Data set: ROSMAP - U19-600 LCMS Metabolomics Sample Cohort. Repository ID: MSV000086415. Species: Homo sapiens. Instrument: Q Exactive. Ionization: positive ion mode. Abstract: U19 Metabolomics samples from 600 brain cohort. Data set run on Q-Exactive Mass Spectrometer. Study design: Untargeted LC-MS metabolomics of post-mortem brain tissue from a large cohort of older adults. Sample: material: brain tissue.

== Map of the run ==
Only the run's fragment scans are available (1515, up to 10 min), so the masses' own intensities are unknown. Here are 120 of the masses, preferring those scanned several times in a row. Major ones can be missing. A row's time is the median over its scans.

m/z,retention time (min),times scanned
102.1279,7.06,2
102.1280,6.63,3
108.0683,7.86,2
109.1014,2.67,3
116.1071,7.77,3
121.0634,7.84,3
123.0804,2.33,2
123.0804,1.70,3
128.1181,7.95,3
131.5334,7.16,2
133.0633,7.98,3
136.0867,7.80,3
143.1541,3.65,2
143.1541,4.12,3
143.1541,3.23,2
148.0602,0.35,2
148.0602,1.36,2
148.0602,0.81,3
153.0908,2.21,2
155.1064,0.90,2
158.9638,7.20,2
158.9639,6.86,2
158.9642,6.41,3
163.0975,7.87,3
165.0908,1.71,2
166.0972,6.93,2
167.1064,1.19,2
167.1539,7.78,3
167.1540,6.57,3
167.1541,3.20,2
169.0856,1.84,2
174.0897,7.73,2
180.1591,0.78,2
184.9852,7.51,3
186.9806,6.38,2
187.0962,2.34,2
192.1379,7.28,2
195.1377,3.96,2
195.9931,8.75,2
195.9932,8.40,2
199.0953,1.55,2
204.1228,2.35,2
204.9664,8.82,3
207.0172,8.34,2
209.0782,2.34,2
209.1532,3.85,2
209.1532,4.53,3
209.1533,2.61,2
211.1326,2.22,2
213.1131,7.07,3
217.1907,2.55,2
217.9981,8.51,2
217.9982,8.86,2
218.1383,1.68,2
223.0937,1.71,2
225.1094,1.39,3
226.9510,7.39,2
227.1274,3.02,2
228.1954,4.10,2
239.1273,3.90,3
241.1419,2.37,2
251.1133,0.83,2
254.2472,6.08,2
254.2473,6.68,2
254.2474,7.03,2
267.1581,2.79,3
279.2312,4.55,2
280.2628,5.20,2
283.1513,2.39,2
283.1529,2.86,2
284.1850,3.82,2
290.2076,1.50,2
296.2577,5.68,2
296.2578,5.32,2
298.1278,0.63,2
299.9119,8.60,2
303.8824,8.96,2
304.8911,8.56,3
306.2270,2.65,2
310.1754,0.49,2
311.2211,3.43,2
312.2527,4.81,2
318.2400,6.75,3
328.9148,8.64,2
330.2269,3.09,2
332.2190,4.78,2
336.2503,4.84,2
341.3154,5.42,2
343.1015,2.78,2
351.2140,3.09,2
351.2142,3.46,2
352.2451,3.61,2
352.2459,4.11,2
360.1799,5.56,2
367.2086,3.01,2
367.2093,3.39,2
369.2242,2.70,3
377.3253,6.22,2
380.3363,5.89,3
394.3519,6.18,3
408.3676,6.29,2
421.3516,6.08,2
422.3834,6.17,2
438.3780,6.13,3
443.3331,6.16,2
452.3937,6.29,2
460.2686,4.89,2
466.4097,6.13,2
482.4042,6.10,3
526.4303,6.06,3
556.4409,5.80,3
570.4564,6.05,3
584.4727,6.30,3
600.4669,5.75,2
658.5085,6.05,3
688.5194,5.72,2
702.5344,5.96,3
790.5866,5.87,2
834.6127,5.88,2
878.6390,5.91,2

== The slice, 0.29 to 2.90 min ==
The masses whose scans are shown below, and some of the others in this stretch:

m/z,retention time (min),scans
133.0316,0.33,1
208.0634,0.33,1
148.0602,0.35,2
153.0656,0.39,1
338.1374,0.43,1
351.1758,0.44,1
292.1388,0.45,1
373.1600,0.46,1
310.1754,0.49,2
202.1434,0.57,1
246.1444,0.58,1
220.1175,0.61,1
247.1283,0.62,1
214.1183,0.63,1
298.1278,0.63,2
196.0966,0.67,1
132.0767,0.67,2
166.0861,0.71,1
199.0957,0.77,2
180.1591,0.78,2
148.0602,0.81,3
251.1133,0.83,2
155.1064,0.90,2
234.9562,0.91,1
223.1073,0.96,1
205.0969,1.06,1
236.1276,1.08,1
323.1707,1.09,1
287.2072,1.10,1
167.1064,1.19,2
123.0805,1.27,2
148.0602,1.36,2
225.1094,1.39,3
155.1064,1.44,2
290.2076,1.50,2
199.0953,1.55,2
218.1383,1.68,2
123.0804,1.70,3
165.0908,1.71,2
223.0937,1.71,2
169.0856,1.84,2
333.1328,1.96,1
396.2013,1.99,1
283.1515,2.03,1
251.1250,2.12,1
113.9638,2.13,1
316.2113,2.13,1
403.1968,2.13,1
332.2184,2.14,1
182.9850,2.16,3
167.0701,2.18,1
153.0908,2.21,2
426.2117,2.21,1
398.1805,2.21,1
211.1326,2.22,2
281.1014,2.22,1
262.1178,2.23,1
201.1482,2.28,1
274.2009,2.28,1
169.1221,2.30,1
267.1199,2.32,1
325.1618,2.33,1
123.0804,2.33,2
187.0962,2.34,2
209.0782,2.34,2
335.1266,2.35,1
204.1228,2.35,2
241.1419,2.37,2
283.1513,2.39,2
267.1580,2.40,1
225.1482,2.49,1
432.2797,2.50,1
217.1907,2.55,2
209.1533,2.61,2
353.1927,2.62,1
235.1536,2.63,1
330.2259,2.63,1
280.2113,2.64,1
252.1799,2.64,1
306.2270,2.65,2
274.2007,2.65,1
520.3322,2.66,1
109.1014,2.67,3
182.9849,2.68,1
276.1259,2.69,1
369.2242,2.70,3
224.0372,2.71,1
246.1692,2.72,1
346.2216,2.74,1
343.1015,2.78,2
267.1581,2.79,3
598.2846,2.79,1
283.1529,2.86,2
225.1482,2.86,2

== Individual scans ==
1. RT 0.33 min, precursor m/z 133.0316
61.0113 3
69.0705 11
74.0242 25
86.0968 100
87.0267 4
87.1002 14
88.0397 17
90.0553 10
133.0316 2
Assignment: Not annotated.

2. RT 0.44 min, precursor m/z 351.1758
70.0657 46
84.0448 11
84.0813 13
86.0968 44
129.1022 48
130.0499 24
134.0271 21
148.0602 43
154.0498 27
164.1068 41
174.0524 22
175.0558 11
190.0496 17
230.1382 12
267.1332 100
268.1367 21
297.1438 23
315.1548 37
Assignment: Ion formula probably C14H27N2O8+. (p = 0.53).
Assigned peaks: m/z 315.1548 C14H23N2O6+ loss of 2 H2O; m/z 297.1438 C14H21N2O5+ loss of 3 H2O; m/z 267.1332 C13H19N2O4+; m/z 230.1382 C11H20NO4+; m/z 190.0496 C10H8NO3+; m/z 164.1068 C10H14NO+; m/z 154.0498 C7H8NO3+; m/z 148.0602 C5H10NO4+; m/z 130.0499 C5H8NO3+; m/z 129.1022 C6H13N2O+; m/z 86.0968 C5H12N+; m/z 84.0813 C5H10N+; m/z 84.0448 C4H6NO+; m/z 70.0657 C4H8N+

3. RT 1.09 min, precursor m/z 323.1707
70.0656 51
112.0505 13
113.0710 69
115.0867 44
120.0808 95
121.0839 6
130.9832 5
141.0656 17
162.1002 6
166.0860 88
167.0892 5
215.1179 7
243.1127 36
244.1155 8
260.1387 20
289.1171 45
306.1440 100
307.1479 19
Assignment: C15H23N4O4+; most likely C15H22N4O4 as [M+H]+. No structure assigned. (p = 0.96). Class: Carboxylic acids and derivatives.
Assigned peaks: m/z 260.1387 C14H18N3O2+ loss of CH5NO2; m/z 243.1127 C14H15N2O2+; m/z 215.1179 C13H15N2O+; m/z 166.0860 C9H12NO2+; m/z 141.0656 C6H9N2O2+; m/z 120.0808 C8H10N+; m/z 115.0867 C5H11N2O+; m/z 113.0710 C5H9N2O+; m/z 112.0505 C4H6N3O+; m/z 70.0656 C4H8N+
Possible structures for C15H22N4O4 [M+H]+ (probability): NC(=O)NCCCC(N)C(=O)NC(Cc1ccccc1)C(=O)O (in silico) 0.21; none of these 0.79

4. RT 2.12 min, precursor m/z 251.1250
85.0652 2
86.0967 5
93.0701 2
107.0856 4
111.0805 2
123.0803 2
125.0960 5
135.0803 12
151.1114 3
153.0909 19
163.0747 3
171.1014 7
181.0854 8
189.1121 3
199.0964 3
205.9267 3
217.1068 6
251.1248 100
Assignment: Fragments with one fitting formula: 171.1014 C9H15O3+, 151.1114 C10H15O+, 125.0960 C8H13O+, 123.0803 C8H11O+, 111.0805 C7H11O+, 107.0856 C8H11+, 93.0701 C7H9+, 86.0967 C5H12N+, 85.0652 C5H9O+. Possible markers: 86.0967 (leucine or isoleucine immonium).

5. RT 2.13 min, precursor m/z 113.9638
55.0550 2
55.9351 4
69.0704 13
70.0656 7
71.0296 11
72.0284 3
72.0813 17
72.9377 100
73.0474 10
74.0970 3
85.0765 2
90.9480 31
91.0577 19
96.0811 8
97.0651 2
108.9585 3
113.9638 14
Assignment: Reads as iron adduct ion (FeC2H4NO+). (p = 0.97)

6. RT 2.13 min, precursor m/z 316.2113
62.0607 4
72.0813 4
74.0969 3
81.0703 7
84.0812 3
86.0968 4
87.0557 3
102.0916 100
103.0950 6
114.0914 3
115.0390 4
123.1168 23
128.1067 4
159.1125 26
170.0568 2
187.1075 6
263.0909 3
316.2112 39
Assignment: Ion formula probably C16H30NO5+. A better scan would help confirm this. (p = 0.75).
Assigned peaks: m/z 316.2112 C16H30NO5+ precursor; m/z 128.1067 C7H14NO+; m/z 123.1168 C9H15+; m/z 115.0390 C5H7O3+; m/z 102.0916 C5H12NO+; m/z 81.0703 C6H9+

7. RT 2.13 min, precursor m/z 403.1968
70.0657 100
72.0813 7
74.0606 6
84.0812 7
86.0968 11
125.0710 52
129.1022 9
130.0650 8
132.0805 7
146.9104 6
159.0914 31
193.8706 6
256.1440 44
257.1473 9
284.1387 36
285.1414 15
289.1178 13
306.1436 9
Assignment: [M+H]+ of C20H26N4O5; probably CC(O)C(NC(=O)C(Cc1c[nH]c2ccccc12)NC(=O)C1CCCN1)C(=O)O or a near isomer. (p = 0.74). Class: Carboxylic acids and derivatives.
Assigned peaks: m/z 289.1178 C15H17N2O4+; m/z 284.1387 C16H18N3O2+; m/z 256.1440 C15H18N3O+; m/z 159.0914 C10H11N2+; m/z 132.0805 C9H10N+; m/z 130.0650 C9H8N+; m/z 129.1022 C6H13N2O+; m/z 125.0710 C6H9N2O+; m/z 86.0968 C5H12N+; m/z 84.0812 C5H10N+; m/z 74.0606 C3H8NO+; m/z 72.0813 C4H10N+; m/z 70.0657 C4H8N+

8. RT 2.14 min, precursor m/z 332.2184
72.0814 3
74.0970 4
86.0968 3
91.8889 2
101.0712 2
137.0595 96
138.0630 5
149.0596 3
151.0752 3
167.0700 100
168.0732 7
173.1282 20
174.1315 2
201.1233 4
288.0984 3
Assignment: C15H30N3O5+; most likely C15H29N3O5 as [M+H]+. No structure assigned. (p = 0.85).
Assigned peaks: m/z 173.1282 C8H17N2O2+; m/z 167.0700 C9H11O3+; m/z 137.0595 C8H9O2+
Possible structures for C15H29N3O5 [M+H]+ (probability): Thr-Val-Leu, CC(C)CC(NC(=O)C(NC(=O)C(N)C(C)O)C(C)C)C(=O)O 0.16; Thr-Val-Ile, CCC(C)C(NC(=O)C(NC(=O)C(N)C(C)O)C(C)C)C(=O)O 0.09; none of these 0.75

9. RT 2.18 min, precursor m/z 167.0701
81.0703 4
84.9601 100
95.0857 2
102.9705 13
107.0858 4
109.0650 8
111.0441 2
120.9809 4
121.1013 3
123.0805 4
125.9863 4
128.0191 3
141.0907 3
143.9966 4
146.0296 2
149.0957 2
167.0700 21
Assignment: The ion is C9H11O3+. Some main peaks are unassigned, so the spectrum may be mixed.

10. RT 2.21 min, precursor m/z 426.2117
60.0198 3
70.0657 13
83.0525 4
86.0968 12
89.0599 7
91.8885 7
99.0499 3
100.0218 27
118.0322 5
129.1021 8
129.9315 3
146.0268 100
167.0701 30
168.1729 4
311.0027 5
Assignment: Ion formula probably C21H32NO8+. A better scan would help confirm this. Some main peaks are unassigned, so the spectrum may be mixed.

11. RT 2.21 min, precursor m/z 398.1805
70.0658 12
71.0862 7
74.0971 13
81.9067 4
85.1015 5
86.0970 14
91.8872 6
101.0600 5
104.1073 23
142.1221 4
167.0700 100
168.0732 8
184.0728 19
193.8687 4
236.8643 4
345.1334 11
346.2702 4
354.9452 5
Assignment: Ion formula probably C19H28NO8+. (p = 0.82).
Assigned peaks: m/z 345.1334 C19H21O6+ loss of 2 H2O + NH3; m/z 167.0700 C9H11O3+; m/z 101.0600 C5H9O2+; m/z 85.1015 C6H13+; m/z 71.0862 C5H11+

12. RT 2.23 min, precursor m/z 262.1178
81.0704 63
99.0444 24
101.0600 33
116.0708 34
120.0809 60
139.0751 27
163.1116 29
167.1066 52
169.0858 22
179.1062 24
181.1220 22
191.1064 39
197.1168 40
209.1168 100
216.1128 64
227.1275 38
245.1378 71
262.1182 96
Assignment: C13H16N3O3+; most likely C13H15N3O3 as [M+H]+. No structure assigned. (p = 0.82). Class: Carboxylic acids and derivatives. A better scan would help confirm this.
Assigned peaks: m/z 262.1182 C13H16N3O3+ precursor; m/z 216.1128 C12H14N3O+ loss of CH2O2; m/z 209.1168 C10H15N3O2+•; m/z 191.1064 C12H15O2+ loss of CHN3O; m/z 179.1062 C11H15O2+ loss of C2HN3O; m/z 169.0858 C9H13O3+ loss of C4H3N3; m/z 167.1066 C10H15O2+ loss of C3HN3O; m/z 163.1116 C11H15O+ loss of C2HN3O2; m/z 139.0751 C8H11O2+; m/z 120.0809 C8H10N+; m/z 116.0708 C5H10NO2+; m/z 101.0600 C5H9O2+; m/z 99.0444 C5H7O2+; m/z 81.0704 C6H9+

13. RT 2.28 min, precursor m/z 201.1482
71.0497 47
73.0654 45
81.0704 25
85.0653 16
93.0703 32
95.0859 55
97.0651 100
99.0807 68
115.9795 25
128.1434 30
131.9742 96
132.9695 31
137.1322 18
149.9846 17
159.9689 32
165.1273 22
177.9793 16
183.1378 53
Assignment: Neutral losses: H2O to 183.1378, 2 H2O to 165.1273, CH2O2 + H2O to 137.1322. Fragments with one fitting formula: 137.1322 C10H17+, 128.1434 C8H18N+, 99.0807 C6H11O+, 97.0651 C6H9O+, 95.0859 C7H11+, 85.0653 C5H9O+.

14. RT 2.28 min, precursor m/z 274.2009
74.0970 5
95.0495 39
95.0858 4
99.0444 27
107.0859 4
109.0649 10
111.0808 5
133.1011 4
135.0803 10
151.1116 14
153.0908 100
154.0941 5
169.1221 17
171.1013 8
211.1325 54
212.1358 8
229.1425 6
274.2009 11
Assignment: Ion formula probably C14H28NO4+. (p = 0.72).
Assigned peaks: m/z 274.2009 C14H28NO4+ precursor; m/z 211.1325 C12H19O3+; m/z 171.1013 C9H15O3+; m/z 169.1221 C10H17O2+; m/z 135.0803 C9H11O+; m/z 133.1011 C10H13+; m/z 111.0808 C7H11O+; m/z 109.0649 C7H9O+; m/z 107.0859 C8H11+; m/z 99.0444 C5H7O2+; m/z 95.0858 C7H11+; m/z 95.0495 C6H7O+

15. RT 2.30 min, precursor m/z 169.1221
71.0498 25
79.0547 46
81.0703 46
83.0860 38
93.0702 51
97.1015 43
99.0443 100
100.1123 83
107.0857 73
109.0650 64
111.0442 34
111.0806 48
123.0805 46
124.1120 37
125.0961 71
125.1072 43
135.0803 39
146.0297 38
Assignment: C10H17O2+; most likely C10H16O2 as [M+H]+. No structure assigned. (p = 0.86).
Assigned peaks: m/z 135.0803 C9H11O+; m/z 125.0961 C8H13O+ loss of C2H4O; m/z 123.0805 C8H11O+ loss of C2H6O; m/z 111.0806 C7H11O+ loss of C3H6O; m/z 111.0442 C6H7O2+ loss of C4H10; m/z 109.0650 C7H9O+ loss of C3H8O; m/z 107.0857 C8H11+ loss of C2H6O2; m/z 99.0443 C5H7O2+ loss of C5H10; m/z 97.1015 C7H13+ loss of C3H4O2; m/z 93.0702 C7H9+ loss of C3H8O2; m/z 83.0860 C6H11+ loss of C4H6O2; m/z 81.0703 C6H9+ loss of C4H8O2; m/z 79.0547 C6H7+ loss of C4H10O2; m/z 71.0498 C4H7O+ loss of C6H10O

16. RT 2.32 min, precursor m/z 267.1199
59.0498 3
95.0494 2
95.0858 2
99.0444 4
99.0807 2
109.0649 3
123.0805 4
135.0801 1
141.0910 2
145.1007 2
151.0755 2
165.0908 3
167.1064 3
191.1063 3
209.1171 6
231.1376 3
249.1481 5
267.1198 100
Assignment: Fragments with one fitting formula: 141.0910 C8H13O2+, 123.0805 C8H11O+, 109.0649 C7H9O+, 99.0807 C6H11O+, 99.0444 C5H7O2+, 95.0858 C7H11+, 95.0494 C6H7O+.

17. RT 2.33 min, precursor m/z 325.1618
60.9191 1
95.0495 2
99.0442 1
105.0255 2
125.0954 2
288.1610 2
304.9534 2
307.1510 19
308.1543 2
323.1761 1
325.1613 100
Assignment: Ion formula probably C15H26NaO6+. (p = 0.87).
Assigned peaks: m/z 325.1613 C15H26NaO6+ precursor; m/z 307.1510 C15H24NaO5+ loss of H2O; m/z 125.0954 C8H13O+; m/z 99.0442 C5H7O2+; m/z 95.0495 C6H7O+

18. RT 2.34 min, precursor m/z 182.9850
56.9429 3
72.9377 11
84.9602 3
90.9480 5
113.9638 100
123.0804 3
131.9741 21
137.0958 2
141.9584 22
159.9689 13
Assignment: Reads as inorganic or metal-containing ion. (p = 0.80)

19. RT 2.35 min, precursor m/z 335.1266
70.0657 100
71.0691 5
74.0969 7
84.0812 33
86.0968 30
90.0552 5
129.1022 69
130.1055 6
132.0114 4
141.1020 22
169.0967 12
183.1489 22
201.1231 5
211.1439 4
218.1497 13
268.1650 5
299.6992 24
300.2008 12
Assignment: C13H23N2O6S+; most likely C13H22N2O6S as [M+H]+. No structure assigned. A better scan would help confirm this. (p = 0.77).
Assigned peaks: m/z 211.1439 C11H19N2O2+; m/z 201.1231 C9H17N2O3+; m/z 183.1489 C10H19N2O+; m/z 169.0967 C8H13N2O2+; m/z 141.1020 C7H13N2O+; m/z 132.0114 C4H6NO2S+; m/z 129.1022 C6H13N2O+; m/z 90.0552 C3H8NO2+; m/z 86.0968 C5H12N+; m/z 84.0812 C5H10N+; m/z 74.0969 C4H12N+; m/z 70.0657 C4H8N+

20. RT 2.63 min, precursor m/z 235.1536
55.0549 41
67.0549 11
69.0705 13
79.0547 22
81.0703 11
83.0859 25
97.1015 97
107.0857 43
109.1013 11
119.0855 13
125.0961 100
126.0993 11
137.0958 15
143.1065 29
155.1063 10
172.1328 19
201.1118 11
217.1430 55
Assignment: A weak lead: MG 8:0;O, C11H22O5, [M+H]+. (p = 0.80).
Assigned peaks: m/z 217.1430 C11H21O4+ loss of H2O; m/z 201.1118 C10H17O4+; m/z 155.1063 C9H15O2+; m/z 143.1065 C8H15O2+ loss of C3H8O3; m/z 137.0958 C9H13O+; m/z 125.0961 C8H13O+; m/z 119.0855 C9H11+; m/z 109.1013 C8H13+; m/z 107.0857 C8H11+; m/z 97.1015 C7H13+; m/z 83.0859 C6H11+; m/z 81.0703 C6H9+; m/z 79.0547 C6H7+; m/z 69.0705 C5H9+; m/z 67.0549 C5H7+; m/z 55.0549 C4H7+

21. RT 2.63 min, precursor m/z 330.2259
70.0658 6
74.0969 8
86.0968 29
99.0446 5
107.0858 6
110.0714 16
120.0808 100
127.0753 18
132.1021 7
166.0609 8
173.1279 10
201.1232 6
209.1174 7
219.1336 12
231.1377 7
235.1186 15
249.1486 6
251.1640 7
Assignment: Ion formula probably C17H32NO5+. A better scan would help confirm this. (p = 0.63).
Assigned peaks: m/z 251.1640 C15H23O3+; m/z 249.1486 C15H21O3+; m/z 231.1377 C15H19O2+; m/z 132.1021 C6H14NO2+; m/z 127.0753 C7H11O2+; m/z 120.0808 C8H10N+; m/z 107.0858 C8H11+; m/z 99.0446 C5H7O2+; m/z 86.0968 C5H12N+; m/z 74.0969 C4H12N+; m/z 70.0658 C4H8N+

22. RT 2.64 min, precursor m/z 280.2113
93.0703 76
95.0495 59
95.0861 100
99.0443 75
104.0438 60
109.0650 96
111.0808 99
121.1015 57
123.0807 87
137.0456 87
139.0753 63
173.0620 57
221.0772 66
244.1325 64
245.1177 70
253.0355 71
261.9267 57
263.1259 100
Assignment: Ion formula probably C13H30NO5+. This ion alone may not settle the call.

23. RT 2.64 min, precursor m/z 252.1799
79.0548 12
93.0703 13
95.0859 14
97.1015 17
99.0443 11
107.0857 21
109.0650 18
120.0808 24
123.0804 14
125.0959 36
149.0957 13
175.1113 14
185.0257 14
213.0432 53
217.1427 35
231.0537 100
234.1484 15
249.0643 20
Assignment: Elutes with scan 20, and the two masses fit one molecule, C11H22O5, as [M+H]+ there and [M+NH4]+ here. The ion is then C11H26NO5+.
Assigned peaks: m/z 217.1427 C11H21O4+ loss of H2O + NH3; m/z 149.0957 C10H13O+; m/z 125.0959 C8H13O+; m/z 123.0804 C8H11O+; m/z 109.0650 C7H9O+; m/z 107.0857 C8H11+; m/z 99.0443 C5H7O2+; m/z 97.1015 C7H13+; m/z 95.0859 C7H11+; m/z 93.0703 C7H9+; m/z 79.0548 C6H7+

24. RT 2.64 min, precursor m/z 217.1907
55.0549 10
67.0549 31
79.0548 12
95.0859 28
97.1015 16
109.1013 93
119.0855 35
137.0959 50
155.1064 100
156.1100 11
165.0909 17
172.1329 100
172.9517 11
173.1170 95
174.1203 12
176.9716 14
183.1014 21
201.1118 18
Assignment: Ion formula probably C11H25N2O2+. This ion alone may not settle the call. Some main peaks are unassigned, so the spectrum may be mixed.

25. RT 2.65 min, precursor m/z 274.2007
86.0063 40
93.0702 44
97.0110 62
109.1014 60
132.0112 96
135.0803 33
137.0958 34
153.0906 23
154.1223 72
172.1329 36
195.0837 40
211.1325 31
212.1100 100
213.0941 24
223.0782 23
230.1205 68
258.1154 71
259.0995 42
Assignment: Ion formula probably C14H28NO4+. A better scan would help confirm this. Some main peaks are unassigned, so the spectrum may be mixed.

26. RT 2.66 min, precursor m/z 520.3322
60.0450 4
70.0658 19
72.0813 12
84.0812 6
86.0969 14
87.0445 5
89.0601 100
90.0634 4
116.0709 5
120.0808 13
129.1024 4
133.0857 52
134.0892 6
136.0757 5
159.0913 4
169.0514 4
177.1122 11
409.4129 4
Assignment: Ion formula probably C22H50NO12+. (p = 0.81). Class: Organooxygen compounds.
Assigned peaks: m/z 177.1122 C8H17O4+; m/z 133.0857 C6H13O3+; m/z 89.0601 C4H9O2+; m/z 87.0445 C4H7O2+

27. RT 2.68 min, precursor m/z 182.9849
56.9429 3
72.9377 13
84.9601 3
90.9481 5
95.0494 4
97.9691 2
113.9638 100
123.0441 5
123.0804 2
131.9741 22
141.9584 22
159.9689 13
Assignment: Reads as inorganic or metal-containing ion. (p = 0.80)

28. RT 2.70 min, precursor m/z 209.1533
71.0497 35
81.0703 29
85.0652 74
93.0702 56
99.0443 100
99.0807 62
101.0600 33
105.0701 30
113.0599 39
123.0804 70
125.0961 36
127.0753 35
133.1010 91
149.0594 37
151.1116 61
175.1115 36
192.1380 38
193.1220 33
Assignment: C13H21O2+; most likely C13H20O2 as [M+H]+. No structure assigned. (p = 0.83).
Assigned peaks: m/z 193.1220 C12H17O2+ loss of CH4; m/z 175.1115 C12H15O+; m/z 151.1116 C10H15O+ loss of C3H6O; m/z 133.1010 C10H13+ loss of C3H8O2; m/z 127.0753 C7H11O2+ loss of C6H10; m/z 125.0961 C8H13O+ loss of C5H8O; m/z 123.0804 C8H11O+ loss of C5H10O; m/z 113.0599 C6H9O2+ loss of C7H12; m/z 105.0701 C8H9+; m/z 101.0600 C5H9O2+; m/z 99.0807 C6H11O+; m/z 99.0443 C5H7O2+; m/z 93.0702 C7H9+; m/z 85.0652 C5H9O+; m/z 81.0703 C6H9+; m/z 71.0497 C4H7O+
Possible structures for C13H20O2 [M+H]+ (probability): CC(=O)C=CC12OC1(C)CCCC2(C)C 0.18; hydroxy-beta-ionone, CC(=O)C=CC1=C(C)CC(O)CC1(C)C 0.08; none of these 0.74

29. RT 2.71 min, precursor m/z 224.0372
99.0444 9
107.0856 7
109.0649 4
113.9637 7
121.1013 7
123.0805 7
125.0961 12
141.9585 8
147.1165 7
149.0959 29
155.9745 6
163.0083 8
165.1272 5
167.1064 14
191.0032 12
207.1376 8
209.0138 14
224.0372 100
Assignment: The ion is C10H10NO3S+. A better scan would help confirm this.

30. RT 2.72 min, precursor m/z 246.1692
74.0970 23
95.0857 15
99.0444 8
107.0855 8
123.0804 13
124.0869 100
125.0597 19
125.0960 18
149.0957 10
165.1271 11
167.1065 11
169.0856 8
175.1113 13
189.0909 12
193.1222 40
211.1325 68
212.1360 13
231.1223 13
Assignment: The ion is C12H24NO4+. (p = 1.00).
Assigned peaks: m/z 211.1325 C12H19O3+ loss of H2O + NH3; m/z 193.1222 C12H17O2+ loss of 2 H2O + NH3; m/z 175.1113 C12H15O+; m/z 169.0856 C9H13O3+; m/z 167.1065 C10H15O2+; m/z 165.1271 C11H17O+; m/z 149.0957 C10H13O+; m/z 125.0960 C8H13O+; m/z 125.0597 C7H9O2+; m/z 123.0804 C8H11O+; m/z 107.0855 C8H11+; m/z 99.0444 C5H7O2+; m/z 95.0857 C7H11+

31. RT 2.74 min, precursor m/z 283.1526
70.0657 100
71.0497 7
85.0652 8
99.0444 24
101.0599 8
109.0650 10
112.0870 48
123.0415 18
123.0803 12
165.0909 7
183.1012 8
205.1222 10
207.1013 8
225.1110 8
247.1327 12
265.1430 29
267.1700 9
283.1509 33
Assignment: Neutral losses: H2O to 265.1430, 2 H2O to 247.1327. Fragments with one fitting formula: 123.0803 C8H11O+, 112.0870 C5H10N3+, 109.0650 C7H9O+, 101.0599 C5H9O2+, 99.0444 C5H7O2+, 85.0652 C5H9O+.

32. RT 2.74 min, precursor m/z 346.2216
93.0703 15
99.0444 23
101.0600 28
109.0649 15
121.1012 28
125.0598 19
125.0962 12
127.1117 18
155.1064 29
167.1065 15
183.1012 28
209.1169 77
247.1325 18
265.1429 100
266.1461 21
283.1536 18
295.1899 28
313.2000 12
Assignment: C17H32NO6+; most likely C17H28O6 as [M+NH4]+. No structure assigned. (p = 0.81).
Assigned peaks: m/z 283.1536 C15H23O5+; m/z 265.1429 C15H21O4+; m/z 247.1325 C15H19O3+; m/z 183.1012 C10H15O3+; m/z 167.1065 C10H15O2+; m/z 155.1064 C9H15O2+; m/z 127.1117 C8H15O+; m/z 125.0962 C8H13O+; m/z 125.0598 C7H9O2+; m/z 121.1012 C9H13+; m/z 109.0649 C7H9O+; m/z 101.0600 C5H9O2+; m/z 99.0444 C5H7O2+; m/z 93.0703 C7H9+

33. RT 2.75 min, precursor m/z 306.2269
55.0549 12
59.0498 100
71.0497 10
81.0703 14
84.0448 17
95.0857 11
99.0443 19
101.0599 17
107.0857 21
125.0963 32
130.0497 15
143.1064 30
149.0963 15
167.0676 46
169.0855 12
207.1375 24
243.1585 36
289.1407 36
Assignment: C15H32NO5+; most likely C15H28O5 as [M+NH4]+. No structure assigned. (p = 0.73).
Assigned peaks: m/z 243.1585 C13H23O4+; m/z 207.1375 C13H19O2+; m/z 149.0963 C10H13O+; m/z 143.1064 C8H15O2+; m/z 125.0963 C8H13O+; m/z 107.0857 C8H11+; m/z 101.0599 C5H9O2+; m/z 99.0443 C5H7O2+; m/z 95.0857 C7H11+; m/z 81.0703 C6H9+; m/z 71.0497 C4H7O+; m/z 59.0498 C3H7O+; m/z 55.0549 C4H7+

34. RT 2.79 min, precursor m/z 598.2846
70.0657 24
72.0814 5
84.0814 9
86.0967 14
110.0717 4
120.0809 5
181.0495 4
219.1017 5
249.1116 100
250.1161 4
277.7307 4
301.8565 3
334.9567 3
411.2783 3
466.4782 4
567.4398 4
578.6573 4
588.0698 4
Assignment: C28H41N5NaO8+; most likely C28H41N5O8 as [M+Na]+. No structure assigned. This ion alone may not settle the call. (p = 0.76).
Assigned peaks: m/z 219.1017 C13H15O3+; m/z 120.0809 C8H10N+; m/z 110.0717 C5H8N3+; m/z 86.0967 C5H12N+; m/z 84.0814 C5H10N+; m/z 72.0814 C4H10N+; m/z 70.0657 C4H8N+

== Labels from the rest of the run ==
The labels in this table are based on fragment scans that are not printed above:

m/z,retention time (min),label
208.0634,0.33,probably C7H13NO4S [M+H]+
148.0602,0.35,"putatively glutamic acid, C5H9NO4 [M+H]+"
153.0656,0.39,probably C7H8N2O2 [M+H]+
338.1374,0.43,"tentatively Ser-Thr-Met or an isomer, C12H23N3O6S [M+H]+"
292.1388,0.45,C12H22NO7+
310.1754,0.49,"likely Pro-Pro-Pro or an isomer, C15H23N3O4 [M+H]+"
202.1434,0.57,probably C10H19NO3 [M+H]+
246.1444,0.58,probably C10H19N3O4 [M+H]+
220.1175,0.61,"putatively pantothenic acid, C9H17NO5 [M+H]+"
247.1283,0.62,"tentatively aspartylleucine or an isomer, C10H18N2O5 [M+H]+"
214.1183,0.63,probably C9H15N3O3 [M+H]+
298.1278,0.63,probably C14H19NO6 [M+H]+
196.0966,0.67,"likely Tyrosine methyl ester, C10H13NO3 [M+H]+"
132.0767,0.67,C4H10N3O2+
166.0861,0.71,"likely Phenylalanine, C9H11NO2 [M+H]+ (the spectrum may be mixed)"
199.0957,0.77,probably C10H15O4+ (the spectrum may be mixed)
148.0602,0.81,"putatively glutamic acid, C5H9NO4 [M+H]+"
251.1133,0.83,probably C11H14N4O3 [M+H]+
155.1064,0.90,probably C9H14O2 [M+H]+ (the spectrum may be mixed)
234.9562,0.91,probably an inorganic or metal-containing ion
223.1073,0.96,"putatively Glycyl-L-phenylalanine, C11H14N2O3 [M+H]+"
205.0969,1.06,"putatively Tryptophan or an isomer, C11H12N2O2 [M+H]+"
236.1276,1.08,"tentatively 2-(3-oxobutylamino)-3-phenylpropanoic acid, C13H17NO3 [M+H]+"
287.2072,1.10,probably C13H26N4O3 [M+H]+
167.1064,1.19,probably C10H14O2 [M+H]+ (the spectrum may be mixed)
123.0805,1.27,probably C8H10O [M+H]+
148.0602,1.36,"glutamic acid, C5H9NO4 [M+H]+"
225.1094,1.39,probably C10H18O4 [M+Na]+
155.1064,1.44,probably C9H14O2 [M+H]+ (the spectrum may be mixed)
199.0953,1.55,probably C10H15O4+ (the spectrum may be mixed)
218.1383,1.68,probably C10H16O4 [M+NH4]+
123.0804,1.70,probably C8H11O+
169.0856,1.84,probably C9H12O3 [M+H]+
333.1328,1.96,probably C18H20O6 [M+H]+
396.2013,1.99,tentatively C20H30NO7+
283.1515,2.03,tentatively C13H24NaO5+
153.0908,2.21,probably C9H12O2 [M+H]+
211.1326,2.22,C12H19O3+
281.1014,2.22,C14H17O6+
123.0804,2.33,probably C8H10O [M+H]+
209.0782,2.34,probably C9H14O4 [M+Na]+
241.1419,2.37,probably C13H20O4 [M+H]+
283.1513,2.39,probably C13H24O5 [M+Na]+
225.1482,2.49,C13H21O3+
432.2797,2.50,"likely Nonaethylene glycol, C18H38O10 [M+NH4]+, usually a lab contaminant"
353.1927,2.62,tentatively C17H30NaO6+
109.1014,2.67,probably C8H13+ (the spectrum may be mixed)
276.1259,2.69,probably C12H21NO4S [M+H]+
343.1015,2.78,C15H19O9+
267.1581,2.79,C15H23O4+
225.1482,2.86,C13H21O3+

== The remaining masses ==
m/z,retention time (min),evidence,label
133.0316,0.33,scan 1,unlabelled
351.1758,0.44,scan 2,tentatively C14H27N2O8+
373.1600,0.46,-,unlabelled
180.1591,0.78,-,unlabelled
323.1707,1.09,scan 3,probably C15H22N4O4 [M+H]+
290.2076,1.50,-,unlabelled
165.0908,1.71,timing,probably [M+H-2H2O]+ of the molecule that gives 218.1383 (C10H16O4)
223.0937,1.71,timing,probably [M+Na]+ of the molecule that gives 218.1383 (C10H16O4)
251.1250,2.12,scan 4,unlabelled
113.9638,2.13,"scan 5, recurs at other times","probably an iron adduct ion (perhaps background, or a peak's tail)"
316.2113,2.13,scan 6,tentatively C16H30NO5+
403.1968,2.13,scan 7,"likely CC(O)C(NC(=O)C(Cc1c[nH]c2ccccc12)NC(=O)C1CCCN1)C(=O)O or an isomer, C20H26N4O5 [M+H]+"
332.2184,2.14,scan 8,probably C15H29N3O5 [M+H]+
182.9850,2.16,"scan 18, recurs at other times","probably an inorganic or metal-containing ion (perhaps background, or a peak's tail)"
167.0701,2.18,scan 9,probably C9H11O3+ (the spectrum may be mixed)
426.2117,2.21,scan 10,tentatively C21H32NO8+ (the spectrum may be mixed)
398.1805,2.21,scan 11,tentatively C19H28NO8+
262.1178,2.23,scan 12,probably C13H15N3O3 [M+H]+
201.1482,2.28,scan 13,unlabelled
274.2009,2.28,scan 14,tentatively C14H28NO4+
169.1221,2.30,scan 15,probably C10H16O2 [M+H]+
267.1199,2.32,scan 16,unlabelled
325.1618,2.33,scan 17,tentatively C15H26NaO6+
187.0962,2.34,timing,probably [M+H]+ of the molecule that gives 209.0782 (C9H14O4)
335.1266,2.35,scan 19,probably C13H22N2O6S [M+H]+
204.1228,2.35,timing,probably [M+NH4]+ of the molecule that gives 209.0782 (C9H14O4)
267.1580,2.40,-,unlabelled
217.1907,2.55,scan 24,tentatively C11H25N2O2+ (the spectrum may be mixed)
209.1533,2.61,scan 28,probably C13H20O2 [M+H]+
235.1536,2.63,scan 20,"tentatively MG 8:0;O, C11H22O5 [M+H]+"
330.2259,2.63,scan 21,tentatively C17H32NO5+
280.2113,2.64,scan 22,tentatively C13H30NO5+
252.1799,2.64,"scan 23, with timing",probably [M+NH4]+ of the molecule that gives 235.1536 (tentatively MG 8:0;O)
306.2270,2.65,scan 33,probably C15H28O5 [M+NH4]+
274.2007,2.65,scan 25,tentatively C14H28NO4+ (the spectrum may be mixed)
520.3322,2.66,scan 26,tentatively C22H50NO12+
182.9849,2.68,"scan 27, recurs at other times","probably an inorganic or metal-containing ion (perhaps background, or a peak's tail)"
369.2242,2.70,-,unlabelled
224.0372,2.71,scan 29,probably C10H10NO3S+
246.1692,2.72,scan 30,C12H24NO4+
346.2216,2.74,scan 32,probably C17H28O6 [M+NH4]+
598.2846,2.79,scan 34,probably C28H41N5O8 [M+Na]+
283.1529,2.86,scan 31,unlabelled

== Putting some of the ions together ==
- At 1.68 min, 3 masses probably come from one molecule, C10H16O4: 218.1383 [M+NH4]+, 223.0937 [M+Na]+ and 165.0908 [M+H-2H2O]+.
- At 2.34 min, 3 masses probably come from one molecule, C9H14O4: 209.0782 [M+Na]+, 187.0962 [M+H]+ and 204.1228 [M+NH4]+.
- At 2.63 min, 2 masses probably come from one molecule, tentatively MG 8:0;O (C11H22O5): 235.1536 [M+H]+ and 252.1799 [M+NH4]+.